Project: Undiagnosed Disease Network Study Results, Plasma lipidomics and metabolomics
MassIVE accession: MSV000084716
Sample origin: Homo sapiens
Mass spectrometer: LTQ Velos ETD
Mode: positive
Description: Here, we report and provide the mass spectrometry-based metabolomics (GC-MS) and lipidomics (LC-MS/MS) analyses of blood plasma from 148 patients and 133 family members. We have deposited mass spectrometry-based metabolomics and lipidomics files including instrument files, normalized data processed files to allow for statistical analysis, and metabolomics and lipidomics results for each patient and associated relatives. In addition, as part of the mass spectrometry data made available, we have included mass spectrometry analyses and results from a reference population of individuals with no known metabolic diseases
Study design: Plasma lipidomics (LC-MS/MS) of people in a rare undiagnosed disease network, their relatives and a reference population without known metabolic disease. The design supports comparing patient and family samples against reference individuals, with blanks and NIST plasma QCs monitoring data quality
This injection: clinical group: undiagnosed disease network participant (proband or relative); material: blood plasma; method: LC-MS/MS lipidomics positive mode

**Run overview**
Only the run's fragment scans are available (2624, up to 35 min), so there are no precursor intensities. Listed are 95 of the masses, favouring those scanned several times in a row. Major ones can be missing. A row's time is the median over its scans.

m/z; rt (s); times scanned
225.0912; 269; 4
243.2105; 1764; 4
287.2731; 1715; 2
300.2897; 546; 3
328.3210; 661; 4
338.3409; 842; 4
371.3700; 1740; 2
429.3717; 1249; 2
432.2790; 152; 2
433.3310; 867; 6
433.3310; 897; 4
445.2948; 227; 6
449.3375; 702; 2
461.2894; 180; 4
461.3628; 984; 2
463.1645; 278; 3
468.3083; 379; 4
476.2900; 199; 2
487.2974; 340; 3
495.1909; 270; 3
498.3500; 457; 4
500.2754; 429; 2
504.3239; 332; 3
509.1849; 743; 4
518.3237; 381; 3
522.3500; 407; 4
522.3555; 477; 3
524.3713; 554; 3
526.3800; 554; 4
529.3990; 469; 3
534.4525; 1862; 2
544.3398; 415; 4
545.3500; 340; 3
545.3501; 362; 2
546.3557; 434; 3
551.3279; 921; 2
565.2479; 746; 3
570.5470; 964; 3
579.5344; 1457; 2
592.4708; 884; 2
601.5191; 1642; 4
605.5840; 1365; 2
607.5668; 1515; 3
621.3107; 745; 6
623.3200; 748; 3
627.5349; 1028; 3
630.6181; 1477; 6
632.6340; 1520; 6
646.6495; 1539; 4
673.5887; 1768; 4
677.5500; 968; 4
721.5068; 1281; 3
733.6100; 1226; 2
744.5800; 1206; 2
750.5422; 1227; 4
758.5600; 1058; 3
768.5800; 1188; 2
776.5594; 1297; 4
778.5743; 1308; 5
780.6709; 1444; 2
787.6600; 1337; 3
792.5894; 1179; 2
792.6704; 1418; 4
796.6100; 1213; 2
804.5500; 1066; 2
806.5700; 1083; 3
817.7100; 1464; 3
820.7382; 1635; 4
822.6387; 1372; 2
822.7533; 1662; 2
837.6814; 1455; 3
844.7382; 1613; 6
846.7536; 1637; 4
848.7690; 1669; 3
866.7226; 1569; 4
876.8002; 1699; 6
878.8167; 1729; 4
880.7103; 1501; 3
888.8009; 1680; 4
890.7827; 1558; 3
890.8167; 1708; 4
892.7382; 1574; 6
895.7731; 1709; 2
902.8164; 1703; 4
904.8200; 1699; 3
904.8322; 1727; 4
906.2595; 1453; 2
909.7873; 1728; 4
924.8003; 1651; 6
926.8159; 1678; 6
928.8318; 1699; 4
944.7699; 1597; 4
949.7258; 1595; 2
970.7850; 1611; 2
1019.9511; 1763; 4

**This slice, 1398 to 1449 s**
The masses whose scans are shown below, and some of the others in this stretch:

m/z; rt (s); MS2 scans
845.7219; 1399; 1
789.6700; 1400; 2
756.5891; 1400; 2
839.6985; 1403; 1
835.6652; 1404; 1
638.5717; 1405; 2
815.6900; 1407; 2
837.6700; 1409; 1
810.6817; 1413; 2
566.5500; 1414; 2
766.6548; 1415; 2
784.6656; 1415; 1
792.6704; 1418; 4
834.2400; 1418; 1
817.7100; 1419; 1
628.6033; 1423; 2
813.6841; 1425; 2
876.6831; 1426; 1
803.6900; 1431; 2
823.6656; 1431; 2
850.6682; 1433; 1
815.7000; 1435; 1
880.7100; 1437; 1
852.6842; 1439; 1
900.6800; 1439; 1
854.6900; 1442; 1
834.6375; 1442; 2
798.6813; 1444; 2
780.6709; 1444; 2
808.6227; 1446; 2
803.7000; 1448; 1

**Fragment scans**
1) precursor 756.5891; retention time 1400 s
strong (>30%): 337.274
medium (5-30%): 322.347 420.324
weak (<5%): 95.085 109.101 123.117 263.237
Ion formula C43H83NO7P+; adduct and structure open. Confidence 1.00.
Peak formulas, by exact mass: 420.324 C22H47NO4P+; 337.274 C21H37O3+; 322.347 C22H44N+; 95.085 C7H11+

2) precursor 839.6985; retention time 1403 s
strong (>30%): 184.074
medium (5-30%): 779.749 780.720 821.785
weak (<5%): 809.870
Lipid: SM 44:3;O2 (C49H95N2O6P, [M+H]+).
Peak formulas, by exact mass: 184.074 C5H15NO4P+

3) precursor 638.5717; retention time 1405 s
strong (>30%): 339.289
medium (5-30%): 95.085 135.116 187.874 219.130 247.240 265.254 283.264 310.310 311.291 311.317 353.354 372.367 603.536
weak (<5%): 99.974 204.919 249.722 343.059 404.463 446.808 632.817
Ion formula C39H76NO5+; adduct and structure open. Confidence 1.00.
Peak formulas, by exact mass: 603.536 C39H71O4+; 339.289 C21H39O3+; 310.310 C20H40NO+; 283.264 C18H35O2+; 265.254 C18H33O+; 95.085 C7H11+

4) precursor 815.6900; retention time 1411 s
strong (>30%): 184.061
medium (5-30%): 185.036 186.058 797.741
Ion formula probably C47H94N2O6P+. What was isolated is the M+2 isotope of that ion.

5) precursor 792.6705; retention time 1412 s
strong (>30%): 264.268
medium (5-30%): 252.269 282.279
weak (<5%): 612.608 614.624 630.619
Probably HexCer 42:2;O2, C48H91NO8, as [M+H-H2O]+. Confidence 0.82.
Peak formulas, by exact mass: 614.624 C42H80NO+; 282.279 C18H36NO+; 264.268 C18H34N+; 252.269 C17H34N+

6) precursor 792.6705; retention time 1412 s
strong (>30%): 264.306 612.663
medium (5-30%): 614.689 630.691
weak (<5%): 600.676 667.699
Ion formula C48H90NO7+; adduct and structure open. This scan alone may not settle the call.

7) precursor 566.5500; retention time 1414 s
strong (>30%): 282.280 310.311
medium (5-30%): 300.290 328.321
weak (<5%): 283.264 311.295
C36H72NO3+; most likely C36H71NO3 as [M+H]+. No structure assigned. Confidence 0.99.
Peak formulas, by exact mass: 328.321 C20H42NO2+; 310.311 C20H40NO+; 300.290 C18H38NO2+; 283.264 C18H35O2+; 282.280 C18H36NO+
Chance of each structure for C36H71NO3 [M+H]+: N-hexadecanoyl-N-(2-hydroxyethyl)octadecanamide, CCCCCCCCCCCCCCCCCC(=O)N(CCO)C(=O)CCCCCCCCCCCCCCC: 0.06; CCCCCCCCCCCCCCCCCC(=O)NCCOC(=O)CCCCCCCCCCCCCCC (in silico): 0.03; CCCCCCCCCCCCCCCCCC(=O)OCCNC(=O)CCCCCCCCCCCCCCC (in silico): 0.03; not listed: 0.88

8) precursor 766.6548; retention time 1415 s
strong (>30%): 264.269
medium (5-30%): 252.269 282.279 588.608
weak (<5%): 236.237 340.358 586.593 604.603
C46H88NO7+; most likely C46H89NO8 as [M+H-H2O]+. No structure assigned. Confidence 0.99. Class: Sphingolipids.
Peak formulas, by exact mass: 588.608 C40H78NO+; 282.279 C18H36NO+; 264.269 C18H34N+; 252.269 C17H34N+; 236.237 C16H30N+

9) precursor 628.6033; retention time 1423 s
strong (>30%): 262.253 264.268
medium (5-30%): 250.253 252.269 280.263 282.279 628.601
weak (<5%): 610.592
[M+H-H2O]+ of Cer 42:3;O2, C42H79NO3 (rule-based lipid annotation).
Peak formulas, by exact mass: 628.601 C42H78NO2+ (precursor); 610.592 C42H76NO+; 282.279 C18H36NO+; 280.263 C18H34NO+; 264.268 C18H34N+; 262.253 C18H32N+; 252.269 C17H34N+; 250.253 C17H32N+

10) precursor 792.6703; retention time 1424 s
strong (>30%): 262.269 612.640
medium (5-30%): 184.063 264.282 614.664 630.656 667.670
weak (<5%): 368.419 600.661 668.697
Ion formula C48H90NO7+; adduct and structure open. This scan alone may not settle the call.

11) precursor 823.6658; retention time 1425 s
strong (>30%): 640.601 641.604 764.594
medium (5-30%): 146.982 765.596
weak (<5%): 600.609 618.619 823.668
C46H93N2NaO6P+; most likely C46H93N2O6P as [M+Na]+. No structure assigned. Confidence 0.90. Class: Sphingolipids.
Peak formulas, by exact mass: 823.668 C46H93N2NaO6P+ (precursor); 764.594 C43H84NNaO6P+; 146.982 C2H5NaO4P+

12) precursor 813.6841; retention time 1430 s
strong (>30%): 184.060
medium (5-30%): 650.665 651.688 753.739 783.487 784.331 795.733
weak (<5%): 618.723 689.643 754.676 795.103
Ion formula C47H94N2O6P+; adduct and structure open. This scan alone may not settle the call.

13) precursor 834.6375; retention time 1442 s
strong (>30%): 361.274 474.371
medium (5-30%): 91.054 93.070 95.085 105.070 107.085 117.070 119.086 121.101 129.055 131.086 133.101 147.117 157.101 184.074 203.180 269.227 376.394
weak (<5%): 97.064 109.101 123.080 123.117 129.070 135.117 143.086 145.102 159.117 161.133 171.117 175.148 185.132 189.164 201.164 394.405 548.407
Ion formula C49H89NO7P+; adduct and structure open. Confidence 0.93. Class: Glycerophospholipids.
Peak formulas, by exact mass: 474.371 C26H53NO4P+; 376.394 C26H50N+; 361.274 C23H37O3+; 269.227 C20H29+; 203.180 C15H23+; 184.074 C5H15NO4P+; 171.117 C13H15+; 157.101 C12H13+; 147.117 C11H15+; 145.102 C11H13+; 135.117 C10H15+; 133.101 C10H13+; 131.086 C10H11+; 129.055 C6H9O3+; 121.101 C9H13+; 119.086 C9H11+; 117.070 C9H9+; 109.101 C8H13+; 107.085 C8H11+; 105.070 C8H9+; 95.085 C7H11+; 93.070 C7H9+; 91.054 C7H7+

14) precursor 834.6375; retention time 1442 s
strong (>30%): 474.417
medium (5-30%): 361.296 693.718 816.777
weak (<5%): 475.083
Ion formula C49H89NO7P+; adduct and structure open. This scan alone may not settle the call.

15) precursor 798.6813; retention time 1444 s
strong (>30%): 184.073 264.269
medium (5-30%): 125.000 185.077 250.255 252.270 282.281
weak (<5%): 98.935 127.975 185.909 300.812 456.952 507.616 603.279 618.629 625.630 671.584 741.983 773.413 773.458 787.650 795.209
HexCer 18:1;O2/23:0, C47H91NO8, [M+H]+; hexosylceramide by its class-specific fragments.
Peak formulas, by exact mass: 264.269 C18H34N+

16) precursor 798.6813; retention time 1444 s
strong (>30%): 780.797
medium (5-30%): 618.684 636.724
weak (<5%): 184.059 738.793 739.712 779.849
Ion formula probably C47H92NO8+. This scan alone may not settle the call. Some main peaks are unassigned, so the spectrum may be mixed.

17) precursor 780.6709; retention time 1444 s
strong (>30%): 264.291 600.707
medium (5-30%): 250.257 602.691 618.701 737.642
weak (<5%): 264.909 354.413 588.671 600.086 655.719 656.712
Ion formula C47H90NO7+; adduct and structure open. This scan alone may not settle the call. Some main peaks are unassigned, so the spectrum may be mixed.

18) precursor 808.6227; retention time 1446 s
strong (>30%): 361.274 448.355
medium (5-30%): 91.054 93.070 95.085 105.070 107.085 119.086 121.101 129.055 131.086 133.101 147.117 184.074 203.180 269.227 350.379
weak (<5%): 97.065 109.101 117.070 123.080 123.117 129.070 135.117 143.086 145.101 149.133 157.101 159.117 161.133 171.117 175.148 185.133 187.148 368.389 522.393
Ion formula C47H87NO7P+; adduct and structure open. Confidence 0.99.
Peak formulas, by exact mass: 448.355 C24H51NO4P+; 361.274 C23H37O3+; 350.379 C24H48N+; 269.227 C20H29+; 203.180 C15H23+; 184.074 C5H15NO4P+; 171.117 C13H15+; 157.101 C12H13+; 147.117 C11H15+; 145.101 C11H13+; 135.117 C10H15+; 133.101 C10H13+; 131.086 C10H11+; 129.055 C6H9O3+; 121.101 C9H13+; 119.086 C9H11+; 117.070 C9H9+; 109.101 C8H13+; 107.085 C8H11+; 105.070 C8H9+; 95.085 C7H11+; 93.070 C7H9+; 91.054 C7H7+

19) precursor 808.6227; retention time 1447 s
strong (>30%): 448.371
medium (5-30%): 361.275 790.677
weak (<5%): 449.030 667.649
Ion formula C47H87NO7P+; adduct and structure open. Confidence 0.97. Class: Glycerophospholipids. This scan alone may not settle the call.
Peak formulas, by exact mass: 361.275 C23H37O3+

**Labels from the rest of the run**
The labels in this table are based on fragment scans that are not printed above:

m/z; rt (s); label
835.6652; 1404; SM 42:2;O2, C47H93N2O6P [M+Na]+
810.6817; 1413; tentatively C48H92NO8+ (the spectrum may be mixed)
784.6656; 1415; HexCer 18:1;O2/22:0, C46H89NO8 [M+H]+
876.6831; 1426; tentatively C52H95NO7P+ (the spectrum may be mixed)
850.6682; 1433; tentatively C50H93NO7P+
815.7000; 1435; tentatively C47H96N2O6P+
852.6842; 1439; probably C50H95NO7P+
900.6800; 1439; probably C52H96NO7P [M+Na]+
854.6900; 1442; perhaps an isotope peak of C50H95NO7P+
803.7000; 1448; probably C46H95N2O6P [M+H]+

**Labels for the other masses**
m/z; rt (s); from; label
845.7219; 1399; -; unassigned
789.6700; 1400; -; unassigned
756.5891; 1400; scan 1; C43H83NO7P+
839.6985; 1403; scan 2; SM 44:3;O2, C49H95N2O6P [M+H]+
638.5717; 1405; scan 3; C39H76NO5+
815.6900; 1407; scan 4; perhaps an isotope peak of C47H94N2O6P+
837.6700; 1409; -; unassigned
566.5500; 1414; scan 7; probably C36H71NO3 [M+H]+
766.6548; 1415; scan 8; probably C46H89NO8 [M+H-H2O]+
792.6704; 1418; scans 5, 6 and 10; likely HexCer 42:2;O2, C48H91NO8 [M+H-H2O]+
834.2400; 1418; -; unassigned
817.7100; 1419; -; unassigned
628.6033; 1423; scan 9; Cer 42:3;O2, C42H79NO3 [M+H-H2O]+
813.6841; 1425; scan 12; probably C47H94N2O6P+
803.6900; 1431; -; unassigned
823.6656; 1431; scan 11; probably C46H93N2O6P [M+Na]+
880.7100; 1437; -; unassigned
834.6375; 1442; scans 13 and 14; C49H89NO7P+
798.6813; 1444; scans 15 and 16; HexCer 18:1;O2/23:0, C47H91NO8 [M+H]+
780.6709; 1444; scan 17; probably C47H90NO7+ (the spectrum may be mixed)
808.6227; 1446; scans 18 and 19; C47H87NO7P+